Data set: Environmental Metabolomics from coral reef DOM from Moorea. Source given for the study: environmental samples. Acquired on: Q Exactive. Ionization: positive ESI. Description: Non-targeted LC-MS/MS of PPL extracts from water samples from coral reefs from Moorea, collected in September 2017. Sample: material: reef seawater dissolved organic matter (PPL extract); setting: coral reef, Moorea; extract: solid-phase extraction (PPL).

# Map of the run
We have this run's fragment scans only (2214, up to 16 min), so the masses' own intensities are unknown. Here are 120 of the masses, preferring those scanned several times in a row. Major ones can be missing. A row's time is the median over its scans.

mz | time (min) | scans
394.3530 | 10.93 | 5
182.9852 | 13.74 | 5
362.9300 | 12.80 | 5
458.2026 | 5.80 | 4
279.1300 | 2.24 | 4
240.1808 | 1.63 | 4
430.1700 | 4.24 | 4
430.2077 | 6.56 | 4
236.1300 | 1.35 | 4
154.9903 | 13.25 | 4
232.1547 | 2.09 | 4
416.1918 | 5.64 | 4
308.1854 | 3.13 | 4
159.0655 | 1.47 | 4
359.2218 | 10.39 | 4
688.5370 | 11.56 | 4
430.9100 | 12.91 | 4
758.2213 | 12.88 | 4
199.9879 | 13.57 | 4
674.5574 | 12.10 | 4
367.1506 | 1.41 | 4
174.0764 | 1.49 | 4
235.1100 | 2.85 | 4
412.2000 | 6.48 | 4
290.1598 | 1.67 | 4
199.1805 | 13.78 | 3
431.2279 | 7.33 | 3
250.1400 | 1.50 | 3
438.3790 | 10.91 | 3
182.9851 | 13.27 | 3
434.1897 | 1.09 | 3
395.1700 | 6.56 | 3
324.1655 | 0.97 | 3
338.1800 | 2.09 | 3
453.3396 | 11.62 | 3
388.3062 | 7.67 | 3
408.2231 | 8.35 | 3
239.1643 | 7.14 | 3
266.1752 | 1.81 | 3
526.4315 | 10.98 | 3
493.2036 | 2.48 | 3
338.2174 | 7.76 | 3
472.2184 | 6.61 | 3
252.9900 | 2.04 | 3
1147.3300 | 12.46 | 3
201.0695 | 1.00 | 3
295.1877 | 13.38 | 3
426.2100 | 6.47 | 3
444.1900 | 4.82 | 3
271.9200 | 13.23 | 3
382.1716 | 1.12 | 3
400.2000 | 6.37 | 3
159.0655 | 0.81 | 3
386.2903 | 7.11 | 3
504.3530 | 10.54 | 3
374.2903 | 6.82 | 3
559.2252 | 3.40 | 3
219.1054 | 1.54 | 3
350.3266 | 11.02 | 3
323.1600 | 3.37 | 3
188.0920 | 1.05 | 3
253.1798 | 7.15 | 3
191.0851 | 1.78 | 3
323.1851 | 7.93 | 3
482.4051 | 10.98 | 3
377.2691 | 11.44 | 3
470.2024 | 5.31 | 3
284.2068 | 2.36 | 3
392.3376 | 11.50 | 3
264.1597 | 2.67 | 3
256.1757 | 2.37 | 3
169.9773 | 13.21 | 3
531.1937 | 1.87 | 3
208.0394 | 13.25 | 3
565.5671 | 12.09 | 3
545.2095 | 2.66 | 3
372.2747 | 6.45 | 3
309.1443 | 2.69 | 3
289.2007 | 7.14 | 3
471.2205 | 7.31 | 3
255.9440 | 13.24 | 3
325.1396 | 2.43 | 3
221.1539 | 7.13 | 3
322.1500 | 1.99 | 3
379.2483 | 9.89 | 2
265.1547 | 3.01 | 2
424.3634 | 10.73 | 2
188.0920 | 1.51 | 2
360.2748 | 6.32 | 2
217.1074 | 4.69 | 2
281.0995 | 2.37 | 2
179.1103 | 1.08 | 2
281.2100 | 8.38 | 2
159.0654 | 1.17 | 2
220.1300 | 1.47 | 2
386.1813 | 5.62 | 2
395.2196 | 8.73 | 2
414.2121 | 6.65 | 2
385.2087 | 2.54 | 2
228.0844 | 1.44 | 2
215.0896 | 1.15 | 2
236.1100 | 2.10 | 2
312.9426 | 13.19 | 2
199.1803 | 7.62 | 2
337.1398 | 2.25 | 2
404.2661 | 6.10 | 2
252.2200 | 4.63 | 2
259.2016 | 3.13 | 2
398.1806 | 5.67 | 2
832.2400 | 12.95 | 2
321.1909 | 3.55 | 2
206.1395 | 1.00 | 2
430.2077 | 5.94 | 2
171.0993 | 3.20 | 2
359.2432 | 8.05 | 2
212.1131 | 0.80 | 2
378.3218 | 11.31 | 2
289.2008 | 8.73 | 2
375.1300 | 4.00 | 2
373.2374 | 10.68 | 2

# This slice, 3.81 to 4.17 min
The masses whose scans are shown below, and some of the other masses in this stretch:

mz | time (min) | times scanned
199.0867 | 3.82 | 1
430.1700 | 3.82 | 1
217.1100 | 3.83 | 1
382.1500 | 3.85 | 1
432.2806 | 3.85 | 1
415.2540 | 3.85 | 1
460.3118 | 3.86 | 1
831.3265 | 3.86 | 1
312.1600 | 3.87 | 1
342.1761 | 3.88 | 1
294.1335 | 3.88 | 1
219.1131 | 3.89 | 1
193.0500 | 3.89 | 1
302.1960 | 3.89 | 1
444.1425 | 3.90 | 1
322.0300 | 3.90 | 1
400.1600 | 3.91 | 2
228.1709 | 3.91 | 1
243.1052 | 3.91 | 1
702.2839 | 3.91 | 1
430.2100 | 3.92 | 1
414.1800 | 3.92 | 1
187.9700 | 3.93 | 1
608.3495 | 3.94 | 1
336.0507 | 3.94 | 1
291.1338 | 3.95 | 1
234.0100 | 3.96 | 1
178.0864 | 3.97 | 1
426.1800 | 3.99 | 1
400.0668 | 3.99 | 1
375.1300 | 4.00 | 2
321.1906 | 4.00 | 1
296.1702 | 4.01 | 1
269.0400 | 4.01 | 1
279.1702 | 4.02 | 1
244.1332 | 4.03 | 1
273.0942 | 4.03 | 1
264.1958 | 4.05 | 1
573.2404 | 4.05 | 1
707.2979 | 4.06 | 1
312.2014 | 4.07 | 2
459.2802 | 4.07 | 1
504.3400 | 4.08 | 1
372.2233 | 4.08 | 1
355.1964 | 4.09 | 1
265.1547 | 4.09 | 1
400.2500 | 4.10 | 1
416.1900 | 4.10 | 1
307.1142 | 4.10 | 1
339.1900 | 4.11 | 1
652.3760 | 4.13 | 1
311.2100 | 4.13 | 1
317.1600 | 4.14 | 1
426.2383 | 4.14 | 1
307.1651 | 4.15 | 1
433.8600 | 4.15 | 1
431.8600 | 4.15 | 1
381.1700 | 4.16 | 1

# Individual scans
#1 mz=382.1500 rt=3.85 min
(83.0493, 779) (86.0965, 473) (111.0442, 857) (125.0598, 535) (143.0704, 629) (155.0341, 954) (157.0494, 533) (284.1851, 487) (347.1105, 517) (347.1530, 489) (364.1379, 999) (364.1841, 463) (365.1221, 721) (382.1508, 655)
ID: The ion is C18H24NO8+. (p = 0.99).
Fragment ions: 83.0493 C5H7O+ | 86.0965 C5H12N+ | 111.0442 C6H7O2+ | 125.0598 C7H9O2+ | 143.0704 C7H11O3+ | 155.0341 C7H7O4+ | 157.0494 C7H9O4+ | 382.1508 C18H24NO8+ precursor

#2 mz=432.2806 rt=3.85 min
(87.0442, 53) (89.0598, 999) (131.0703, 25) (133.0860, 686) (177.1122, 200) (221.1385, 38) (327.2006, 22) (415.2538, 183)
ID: Likely Nonaethylene glycol, OCCOCCOCCOCCOCCOCCOCCOCCOCCO (C18H38O10, [M+NH4]+). (p = 0.88).
Fragment ions: 87.0442 C4H7O2+ | 89.0598 C4H9O2+ from *CCOCCO | 133.0860 C6H13O3+ from *CCOCCOCCO | 177.1122 C8H17O4+ from *CCOCCOCCOCCO | 415.2538 C18H39O10+ (loss of NH3)
Candidates for C18H38O10 [M+NH4]+, with the chance of each: Nonaethylene glycol, OCCOCCOCCOCCOCCOCCOCCOCCOCCO 0.88 | something else 0.12

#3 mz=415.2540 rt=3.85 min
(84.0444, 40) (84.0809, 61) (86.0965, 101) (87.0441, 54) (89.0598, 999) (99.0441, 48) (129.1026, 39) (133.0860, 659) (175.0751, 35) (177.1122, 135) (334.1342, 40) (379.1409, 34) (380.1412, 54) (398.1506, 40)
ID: Comes out with scan 2, and the two masses fit one molecule, C18H38O10, as [M+NH4]+ there and [M+H]+ here. From this scan alone: Fragments with one fitting formula: 133.0860 C6H13O3+, 89.0598 C4H9O2+, 87.0441 C4H7O2+, 86.0965 C5H12N+, 84.0809 C5H10N+.

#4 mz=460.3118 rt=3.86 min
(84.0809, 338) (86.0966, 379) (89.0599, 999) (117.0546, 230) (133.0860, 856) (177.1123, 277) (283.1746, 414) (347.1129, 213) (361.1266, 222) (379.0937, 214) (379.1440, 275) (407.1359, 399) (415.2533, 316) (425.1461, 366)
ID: Ion formula probably C20H46NO10+. A better scan would help confirm this.

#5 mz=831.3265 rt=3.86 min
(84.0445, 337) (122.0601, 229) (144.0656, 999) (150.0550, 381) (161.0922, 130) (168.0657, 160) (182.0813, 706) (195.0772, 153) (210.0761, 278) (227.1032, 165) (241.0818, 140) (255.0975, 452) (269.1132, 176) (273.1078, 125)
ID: Ion formula probably C34H51N6O18+. (p = 0.52).
Fragment ions: 84.0445 C4H6NO+ | 122.0601 C7H8NO+ | 144.0656 C6H10NO3+ | 150.0550 C8H8NO2+ | 161.0922 C6H13N2O3+ | 168.0657 C8H10NO3+ | 182.0813 C9H12NO3+ | 195.0772 C9H11N2O3+ | 210.0761 C10H12NO4+ | 241.0818 C10H13N2O5+ | 255.0975 C11H15N2O5+ | 269.1132 C12H17N2O5+ | 273.1078 C11H17N2O6+

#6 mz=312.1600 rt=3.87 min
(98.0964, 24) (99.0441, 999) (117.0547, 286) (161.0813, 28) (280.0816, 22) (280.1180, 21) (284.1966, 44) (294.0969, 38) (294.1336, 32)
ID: Ion formula probably C19H22NO3+. (p = 0.54).
Fragment ions: 99.0441 C5H7O2+ | 117.0547 C5H9O3+

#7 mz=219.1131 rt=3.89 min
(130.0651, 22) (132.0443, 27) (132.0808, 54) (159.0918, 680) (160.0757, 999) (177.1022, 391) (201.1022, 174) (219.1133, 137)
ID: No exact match. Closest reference: C5:0 Serotonin, CCCCC(=O)NCCc1c[nH]c2ccc(O)cc12 ([M+H]+ 261.1598), shifted by -42.0470 (-C3H6). So [M+H]+ of C12H14N2O2.
Fragment ions: 132.0443 C8H6NO+ (loss of C4H9NO) | 132.0808 C9H10N+ (loss of C3H5NO2) | 159.0918 C10H11N2+ (loss of C2H4O2) | 160.0757 C10H10NO+ (loss of C2H5NO) | 177.1022 C10H13N2O+ (loss of C2H2O) | 201.1022 C12H13N2O+ (loss of H2O) | 219.1133 C12H15N2O2+ precursor

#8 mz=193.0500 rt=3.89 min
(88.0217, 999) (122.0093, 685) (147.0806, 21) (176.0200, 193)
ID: Ion formula probably C10H9O4+. A better scan would help confirm this. Much of the strong signal is not assigned to this ion.

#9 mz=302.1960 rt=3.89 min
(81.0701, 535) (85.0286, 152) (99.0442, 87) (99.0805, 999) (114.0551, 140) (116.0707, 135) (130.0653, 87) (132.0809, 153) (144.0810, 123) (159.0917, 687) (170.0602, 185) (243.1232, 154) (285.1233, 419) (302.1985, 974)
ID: Neutral losses: C3H9N to 243.1232. Fragments with one fitting formula: 159.0917 C10H11N2+, 116.0707 C5H10NO2+, 114.0551 C5H8NO2+, 99.0805 C6H11O+, 99.0442 C5H7O2+, 85.0286 C4H5O2+, 81.0701 C6H9+.

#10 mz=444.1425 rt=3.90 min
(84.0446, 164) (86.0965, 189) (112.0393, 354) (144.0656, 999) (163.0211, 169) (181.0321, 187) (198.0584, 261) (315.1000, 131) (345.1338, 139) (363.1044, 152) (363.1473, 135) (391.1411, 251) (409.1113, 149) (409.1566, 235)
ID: Neutral losses: C5H7NO3 to 315.1000. Fragments with one fitting formula: 144.0656 C6H10NO3+, 112.0393 C5H6NO2+, 86.0965 C5H12N+, 84.0446 C4H6NO+.

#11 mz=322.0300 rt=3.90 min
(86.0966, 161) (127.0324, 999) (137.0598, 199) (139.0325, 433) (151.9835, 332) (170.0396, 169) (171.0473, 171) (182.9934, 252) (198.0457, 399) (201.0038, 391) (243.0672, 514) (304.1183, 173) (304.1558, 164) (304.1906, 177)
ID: Fragments with one fitting formula: 86.0966 C5H12N+.

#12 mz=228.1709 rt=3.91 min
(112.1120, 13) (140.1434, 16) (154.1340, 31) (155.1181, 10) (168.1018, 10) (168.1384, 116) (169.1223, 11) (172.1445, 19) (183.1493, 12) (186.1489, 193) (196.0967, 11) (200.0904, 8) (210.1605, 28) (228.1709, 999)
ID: C11H22N3O2+; most likely C11H21N3O2 as [M+H]+. No structure assigned. (p = 0.85).
Fragment ions: 112.1120 C7H14N+ | 140.1434 C9H18N+ (loss of C2H4N2O2) | 154.1340 C8H16N3+ (loss of C3H6O2) | 155.1181 C8H15N2O+ (loss of C3H7NO) | 168.1018 C9H14NO2+ (loss of C2H8N2) | 168.1384 C10H18NO+ (loss of CH4N2O) | 169.1223 C10H17O2+ (loss of CH5N3) | 172.1445 C8H18N3O+ (loss of C3H4O) | 183.1493 C10H19N2O+ (loss of CH3NO) | 186.1489 C10H20NO2+ (loss of CH2N2) | 210.1605 C11H20N3O+ (loss of H2O) | 228.1709 C11H22N3O2+ precursor

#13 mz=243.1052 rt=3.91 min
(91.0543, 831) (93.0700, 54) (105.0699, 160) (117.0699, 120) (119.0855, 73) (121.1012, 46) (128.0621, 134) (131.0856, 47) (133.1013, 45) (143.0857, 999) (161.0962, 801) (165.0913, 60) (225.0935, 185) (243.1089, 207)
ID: C12H19O3S+; most likely C12H18O3S as [M+H]+. No structure assigned. (p = 0.86).
Fragment ions: 91.0543 C7H7+ | 93.0700 C7H9+ | 105.0699 C8H9+ | 117.0699 C9H9+ | 119.0855 C9H11+ | 121.1012 C9H13+ | 128.0621 C10H8+• | 131.0856 C10H11+ | 133.1013 C10H13+ | 143.0857 C11H11+ | 161.0962 C11H13O+ | 165.0913 C10H13O2+ (loss of C2H6OS)

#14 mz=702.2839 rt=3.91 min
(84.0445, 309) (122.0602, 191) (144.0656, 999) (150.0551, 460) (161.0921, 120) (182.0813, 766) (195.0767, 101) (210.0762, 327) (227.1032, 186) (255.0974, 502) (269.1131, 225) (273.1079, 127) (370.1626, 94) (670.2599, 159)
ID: Ion formula probably C29H44N5O15+. (p = 0.75).
Fragment ions: 84.0445 C4H6NO+ | 122.0602 C7H8NO+ | 144.0656 C6H10NO3+ | 150.0551 C8H8NO2+ | 161.0921 C6H13N2O3+ | 182.0813 C9H12NO3+ | 195.0767 C9H11N2O3+ | 210.0762 C10H12NO4+ | 227.1032 C10H15N2O4+ | 255.0974 C11H15N2O5+ | 269.1131 C12H17N2O5+ | 273.1079 C11H17N2O6+

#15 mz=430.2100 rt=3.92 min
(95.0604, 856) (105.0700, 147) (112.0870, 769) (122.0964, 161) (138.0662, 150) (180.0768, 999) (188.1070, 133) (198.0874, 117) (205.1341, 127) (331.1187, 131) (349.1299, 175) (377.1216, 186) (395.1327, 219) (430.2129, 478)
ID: Fragments with one fitting formula: 138.0662 C6H8N3O+, 122.0964 C8H12N+, 112.0870 C5H10N3+, 105.0700 C8H9+, 95.0604 C5H7N2+.

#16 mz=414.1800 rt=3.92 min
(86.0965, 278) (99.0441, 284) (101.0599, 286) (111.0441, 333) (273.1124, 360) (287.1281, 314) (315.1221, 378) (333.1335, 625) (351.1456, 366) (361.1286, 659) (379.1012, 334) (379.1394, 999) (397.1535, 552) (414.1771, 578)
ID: Likely metal adduct ion. (p = 0.74)

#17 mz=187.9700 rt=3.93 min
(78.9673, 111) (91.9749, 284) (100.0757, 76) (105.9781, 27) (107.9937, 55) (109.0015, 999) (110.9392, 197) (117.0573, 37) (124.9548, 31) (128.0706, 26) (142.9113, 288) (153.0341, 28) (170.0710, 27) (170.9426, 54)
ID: Neutral losses: C2H7N to 142.9113.

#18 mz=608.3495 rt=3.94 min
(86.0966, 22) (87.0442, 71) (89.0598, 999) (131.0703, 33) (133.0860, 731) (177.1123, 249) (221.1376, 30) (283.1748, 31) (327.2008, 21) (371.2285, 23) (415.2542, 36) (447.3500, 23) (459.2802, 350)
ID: C25H54NO15+; most likely C25H50O15 as [M+NH4]+. No structure assigned. (p = 0.93).
Fragment ions: 87.0442 C4H7O2+ | 89.0598 C4H9O2+ | 133.0860 C6H13O3+ | 177.1123 C8H17O4+ | 459.2802 C20H43O11+
Candidates for C25H50O15 [M+NH4]+, with the chance of each: OCCOCCOCCOCCOCCOCCOCCOCCOCCOCCOC1OCC(O)C(O)C1O (in silico) 0.13 | OCCOCCOCCOCCOCCOCCOCCOCCOCCOCCOC1OC(CO)C(O)C1O (in silico) 0.06 | O=C(O)OCCOCCOCCOCCOCCOCCOCCOCCOCCOCCOCCOCCO 0.04 | something else 0.77

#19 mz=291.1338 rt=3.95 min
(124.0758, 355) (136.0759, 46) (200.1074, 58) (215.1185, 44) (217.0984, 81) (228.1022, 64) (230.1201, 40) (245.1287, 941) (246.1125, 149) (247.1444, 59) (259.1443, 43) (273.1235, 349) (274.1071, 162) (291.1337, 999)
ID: The ion is C15H19N2O4+. (p = 1.00).
Fragment ions: 124.0758 C7H10NO+ | 136.0759 C8H10NO+ | 200.1074 C13H14NO+ (loss of C2H5NO3) | 215.1185 C13H15N2O+ (loss of C2H4O3) | 228.1022 C14H14NO2+ (loss of CH5NO2) | 245.1287 C14H17N2O2+ (loss of CH2O2) | 246.1125 C14H16NO3+ (loss of CH3NO) | 247.1444 C14H19N2O2+ (loss of CO2) | 273.1235 C15H17N2O3+ (loss of H2O) | 274.1071 C15H16NO4+ (loss of NH3) | 291.1337 C15H19N2O4+ precursor

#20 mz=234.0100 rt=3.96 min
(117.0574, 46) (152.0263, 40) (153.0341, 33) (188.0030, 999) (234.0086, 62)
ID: C9H10Cl2NO2+; most likely C9H9Cl2NO2 as [M+H]+. No structure assigned. (p = 0.88).
Fragment ions: 188.0030 C8H8Cl2N+ (loss of CH2O2) | 234.0086 C9H10Cl2NO2+ precursor
Candidates for C9H9Cl2NO2 [M+H]+, with the chance of each: 2-amino-3-(2,4-dichlorophenyl)propanoic acid, NC(Cc1ccc(Cl)cc1Cl)C(=O)O 0.16 | 2-amino-3-(3,4-dichlorophenyl)propanoic acid, NC(Cc1ccc(Cl)c(Cl)c1)C(=O)O 0.11 | 2-(2,6-dichlorophenyl)-2-(methylamino)acetic acid, CNC(C(=O)O)c1c(Cl)cccc1Cl 0.03 | something else 0.70

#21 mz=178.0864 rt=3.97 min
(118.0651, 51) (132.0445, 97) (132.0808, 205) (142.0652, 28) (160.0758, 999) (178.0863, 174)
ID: C10H12NO2+; most likely C10H11NO2 as [M+H]+. No structure assigned. (p = 0.90).
Fragment ions: 118.0651 C8H8N+ (loss of C2H4O2) | 132.0445 C8H6NO+ (loss of C2H6O) | 132.0808 C9H10N+ (loss of CH2O2) | 160.0758 C10H10NO+ (loss of H2O) | 178.0863 C10H12NO2+ precursor
Candidates for C10H11NO2 [M+H]+, with the chance of each: 3-(2-hydroxyethyl)-1,3-dihydroindol-2-one, O=C1Nc2ccccc2C1CCO 0.09 | 3-hydroxy-1,3,4,5-tetrahydro-1-benzazepin-2-one, O=C1Nc2ccccc2CCC1O 0.08 | 3a-Hydroxyfuroindoline, OC12CCOC1Nc1ccccc12 0.04 | CC1c2ccccc2NC(=O)C1O (in silico) 0.03 | something else 0.76

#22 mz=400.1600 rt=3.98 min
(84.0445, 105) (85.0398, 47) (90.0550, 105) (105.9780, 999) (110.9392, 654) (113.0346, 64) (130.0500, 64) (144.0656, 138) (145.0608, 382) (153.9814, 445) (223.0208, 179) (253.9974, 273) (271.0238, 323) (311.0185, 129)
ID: The ion is C18H26NO9+. A better scan would help confirm this. Much of the strong signal is not assigned to this ion.

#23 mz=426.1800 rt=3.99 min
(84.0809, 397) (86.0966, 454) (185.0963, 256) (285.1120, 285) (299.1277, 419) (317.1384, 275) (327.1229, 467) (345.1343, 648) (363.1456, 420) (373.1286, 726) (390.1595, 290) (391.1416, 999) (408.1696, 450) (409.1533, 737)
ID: Neutral losses: NH3 to 409.1533, H2O to 408.1696, 2 H2O to 390.1595. Fragments with one fitting formula: 86.0966 C5H12N+, 84.0809 C5H10N+.

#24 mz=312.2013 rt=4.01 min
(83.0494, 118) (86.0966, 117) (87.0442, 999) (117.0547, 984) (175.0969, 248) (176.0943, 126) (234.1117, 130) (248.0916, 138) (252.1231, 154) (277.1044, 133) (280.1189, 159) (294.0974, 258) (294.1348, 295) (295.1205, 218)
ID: C13H30NO7+; most likely C13H26O7 as [M+NH4]+. No structure assigned. (p = 0.92).
Fragment ions: 83.0494 C5H7O+ | 87.0442 C4H7O2+ | 117.0547 C5H9O3+

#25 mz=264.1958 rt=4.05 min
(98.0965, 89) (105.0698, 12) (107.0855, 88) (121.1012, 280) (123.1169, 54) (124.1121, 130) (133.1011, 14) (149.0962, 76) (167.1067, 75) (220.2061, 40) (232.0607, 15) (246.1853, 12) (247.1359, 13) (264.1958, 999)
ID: The ion is C16H26NO2+. (p = 1.00).
Fragment ions: 98.0965 C6H12N+ | 105.0698 C8H9+ | 107.0855 C8H11+ | 121.1012 C9H13+ | 123.1169 C9H15+ | 124.1121 C8H14N+ | 133.1011 C10H13+ | 149.0962 C10H13O+ | 167.1067 C10H15O2+ (loss of C6H11N) | 220.2061 C15H26N+ (loss of CO2) | 246.1853 C16H24NO+ (loss of H2O) | 264.1958 C16H26NO2+ precursor

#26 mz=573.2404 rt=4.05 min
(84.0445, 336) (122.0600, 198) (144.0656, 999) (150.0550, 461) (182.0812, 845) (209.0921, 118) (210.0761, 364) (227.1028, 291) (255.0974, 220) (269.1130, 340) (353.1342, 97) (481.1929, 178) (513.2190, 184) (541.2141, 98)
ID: The ion is C24H37N4O12+. (p = 0.91). Class: Carboxylic acids and derivatives.
Fragment ions: 84.0445 C4H6NO+ | 122.0600 C7H8NO+ | 144.0656 C6H10NO3+ | 150.0550 C8H8NO2+ | 182.0812 C9H12NO3+ | 209.0921 C10H13N2O3+ | 210.0761 C10H12NO4+ | 227.1028 C10H15N2O4+ | 255.0974 C11H15N2O5+ | 269.1130 C12H17N2O5+ | 353.1342 C16H21N2O7+ | 481.1929 C21H29N4O9+ (loss of C3H8O3) | 513.2190 C22H33N4O10+ (loss of C2H4O2) | 541.2141 C23H33N4O11+ (loss of CH4O)

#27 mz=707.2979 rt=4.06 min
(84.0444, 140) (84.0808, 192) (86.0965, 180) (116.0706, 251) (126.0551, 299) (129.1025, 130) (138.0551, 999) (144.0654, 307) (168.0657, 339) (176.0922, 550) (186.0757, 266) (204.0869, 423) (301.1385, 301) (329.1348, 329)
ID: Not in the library, but it fragments like (NAG)(anNAM)-Ae (CC(=O)NC1C(OC2C3COC(O3)C(NC(C)=O)C2OC(C)C(=O)NC(C)C(=O)NC(CCC(=O)O)C(=O)O)OC(CO)C(O)C1O) offset by +28.0313 = +C2H4. Ion C29H47N4O16+, neutral C29H46N4O16. The scaffold is a hypothesis.
Fragment ions: 84.0444 C4H6NO+ | 116.0706 C5H10NO2+ | 126.0551 C6H8NO2+ | 138.0551 C7H8NO2+ | 144.0654 C6H10NO3+ | 168.0657 C8H10NO3+ | 176.0922 C7H14NO4+ | 186.0757 C8H12NO4+ | 204.0869 C8H14NO5+ | 329.1348 C14H21N2O7+

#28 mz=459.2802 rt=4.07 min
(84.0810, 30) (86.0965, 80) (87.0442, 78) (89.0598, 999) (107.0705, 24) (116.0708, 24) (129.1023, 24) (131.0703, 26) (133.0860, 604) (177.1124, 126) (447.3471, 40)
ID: [M+H]+ of C20H42O11: decaethylene glycol, OCCOCCOCCOCCOCCOCCOCCOCCOCCOCCO. (p = 0.90).
Fragment ions: 87.0442 C4H7O2+ | 89.0598 C4H9O2+ from *CCOCCO | 133.0860 C6H13O3+ from *CCOCCOCCO | 177.1124 C8H17O4+ from *CCOCCOCCOCCO
Candidates for C20H42O11 [M+H]+, with the chance of each: decaethylene glycol, OCCOCCOCCOCCOCCOCCOCCOCCOCCOCCO 0.90 | something else 0.10

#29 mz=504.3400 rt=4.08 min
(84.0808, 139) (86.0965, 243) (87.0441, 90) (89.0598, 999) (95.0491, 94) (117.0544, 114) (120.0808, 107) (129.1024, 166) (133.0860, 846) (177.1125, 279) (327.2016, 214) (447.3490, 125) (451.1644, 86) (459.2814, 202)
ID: Ion formula probably C22H50NO11+. (p = 0.70).
Fragment ions: 87.0441 C4H7O2+ | 89.0598 C4H9O2+ | 95.0491 C6H7O+ | 117.0544 C5H9O3+ | 133.0860 C6H13O3+ | 177.1125 C8H17O4+ | 327.2016 C14H31O8+ | 459.2814 C20H43O11+ (loss of C2H7N)

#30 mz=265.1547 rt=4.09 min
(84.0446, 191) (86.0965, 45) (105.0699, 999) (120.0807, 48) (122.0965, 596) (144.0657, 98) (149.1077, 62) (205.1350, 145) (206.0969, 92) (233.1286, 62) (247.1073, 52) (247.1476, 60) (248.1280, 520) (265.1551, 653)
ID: The ion is C14H21N2O3+. (p = 1.00).
Fragment ions: 84.0446 C4H6NO+ | 86.0965 C5H12N+ | 105.0699 C8H9+ | 120.0807 C8H10N+ | 122.0965 C8H12N+ | 144.0657 C6H10NO3+ | 149.1077 C9H13N2+ | 233.1286 C13H17N2O2+ (loss of CH4O) | 248.1280 C14H18NO3+ (loss of NH3) | 265.1551 C14H21N2O3+ precursor

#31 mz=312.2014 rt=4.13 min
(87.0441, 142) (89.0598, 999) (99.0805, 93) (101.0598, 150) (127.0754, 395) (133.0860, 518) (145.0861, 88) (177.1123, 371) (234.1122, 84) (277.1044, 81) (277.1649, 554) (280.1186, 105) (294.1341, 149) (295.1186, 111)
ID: C13H30NO7+; most likely C13H26O7 as [M+NH4]+. No structure assigned. A better scan would help confirm this. (p = 0.92).
Fragment ions: 87.0441 C4H7O2+ | 89.0598 C4H9O2+ | 99.0805 C6H11O+ | 101.0598 C5H9O2+ | 127.0754 C7H11O2+ | 133.0860 C6H13O3+ | 145.0861 C7H13O3+ | 177.1123 C8H17O4+ | 277.1649 C13H25O6+ (loss of H2O + NH3)

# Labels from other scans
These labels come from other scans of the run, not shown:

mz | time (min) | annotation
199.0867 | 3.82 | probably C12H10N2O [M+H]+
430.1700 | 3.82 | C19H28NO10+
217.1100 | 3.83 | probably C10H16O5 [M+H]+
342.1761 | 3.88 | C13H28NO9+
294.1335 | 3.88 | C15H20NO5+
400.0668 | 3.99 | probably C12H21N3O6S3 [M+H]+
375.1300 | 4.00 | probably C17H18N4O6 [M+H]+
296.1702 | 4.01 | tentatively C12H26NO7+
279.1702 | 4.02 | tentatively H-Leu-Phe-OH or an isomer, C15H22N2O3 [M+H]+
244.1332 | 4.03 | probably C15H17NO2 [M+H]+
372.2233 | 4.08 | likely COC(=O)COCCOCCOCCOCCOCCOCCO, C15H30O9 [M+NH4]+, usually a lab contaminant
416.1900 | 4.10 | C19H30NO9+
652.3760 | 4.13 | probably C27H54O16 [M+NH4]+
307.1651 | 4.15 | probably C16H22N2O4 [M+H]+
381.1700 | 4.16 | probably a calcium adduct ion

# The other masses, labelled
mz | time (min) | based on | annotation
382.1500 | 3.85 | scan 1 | C18H24NO8+
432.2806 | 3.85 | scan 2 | likely Nonaethylene glycol, C18H38O10 [M+NH4]+, usually a lab contaminant
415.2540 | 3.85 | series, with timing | probably [M+H]+ of the molecule that gives 432.2806 (likely Nonaethylene glycol), usually a lab contaminant
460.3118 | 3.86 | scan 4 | tentatively C20H46NO10+, in a PEG-type series, so probably a contaminant
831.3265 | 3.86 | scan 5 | tentatively C34H51N6O18+
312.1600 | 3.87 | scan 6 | tentatively C19H22NO3+
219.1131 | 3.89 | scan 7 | probably C12H14N2O2 [M+H]+
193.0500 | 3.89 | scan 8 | tentatively C10H9O4+ (the spectrum may be mixed)
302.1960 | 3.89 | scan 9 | not assigned
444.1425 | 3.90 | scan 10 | not assigned
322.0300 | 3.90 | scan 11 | not assigned
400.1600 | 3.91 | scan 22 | probably C18H26NO9+ (the spectrum may be mixed)
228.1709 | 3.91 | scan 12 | probably C11H21N3O2 [M+H]+
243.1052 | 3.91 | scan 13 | probably C12H18O3S [M+H]+
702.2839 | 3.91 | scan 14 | tentatively C29H44N5O15+
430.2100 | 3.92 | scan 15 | not assigned
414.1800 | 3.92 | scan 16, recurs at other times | probably a metal adduct ion (perhaps background, or a peak's tail)
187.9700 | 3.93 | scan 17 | not assigned
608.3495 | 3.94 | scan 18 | probably C25H50O15 [M+NH4]+
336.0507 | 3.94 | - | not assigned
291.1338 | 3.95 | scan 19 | C15H19N2O4+
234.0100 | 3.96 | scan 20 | probably C9H9Cl2NO2 [M+H]+
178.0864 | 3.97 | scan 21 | probably C10H11NO2 [M+H]+
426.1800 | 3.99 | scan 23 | not assigned
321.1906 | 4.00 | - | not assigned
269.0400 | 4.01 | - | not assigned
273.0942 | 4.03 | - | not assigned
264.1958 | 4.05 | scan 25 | C16H26NO2+
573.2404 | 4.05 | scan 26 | C24H37N4O12+
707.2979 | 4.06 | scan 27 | C29H47N4O16+
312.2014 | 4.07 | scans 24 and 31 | probably C13H26O7 [M+NH4]+
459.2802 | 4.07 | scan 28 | decaethylene glycol, C20H42O11 [M+H]+, usually a lab contaminant
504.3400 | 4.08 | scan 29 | tentatively C22H50NO11+
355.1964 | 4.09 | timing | probably [M+H]+ of the molecule that gives 372.2233 (likely COC(=O)COCCOCCOCCOCCOCCOCCO), usually a lab contaminant
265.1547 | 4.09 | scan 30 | C14H21N2O3+
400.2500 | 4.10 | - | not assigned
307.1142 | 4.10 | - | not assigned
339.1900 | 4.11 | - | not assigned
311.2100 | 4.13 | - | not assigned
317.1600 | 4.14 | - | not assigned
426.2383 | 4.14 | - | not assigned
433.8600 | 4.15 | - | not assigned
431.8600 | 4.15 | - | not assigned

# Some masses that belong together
- At 3.85 min, 2 masses probably come from one molecule, likely Nonaethylene glycol (C18H38O10), usually a lab contaminant: 432.2806 [M+NH4]+ and 415.2540 [M+H]+.
- At 4.08 min, 2 masses probably come from one molecule, likely COC(=O)COCCOCCOCCOCCOCCOCCO (C15H30O9), usually a lab contaminant: 372.2233 [M+NH4]+ and 355.1964 [M+H]+.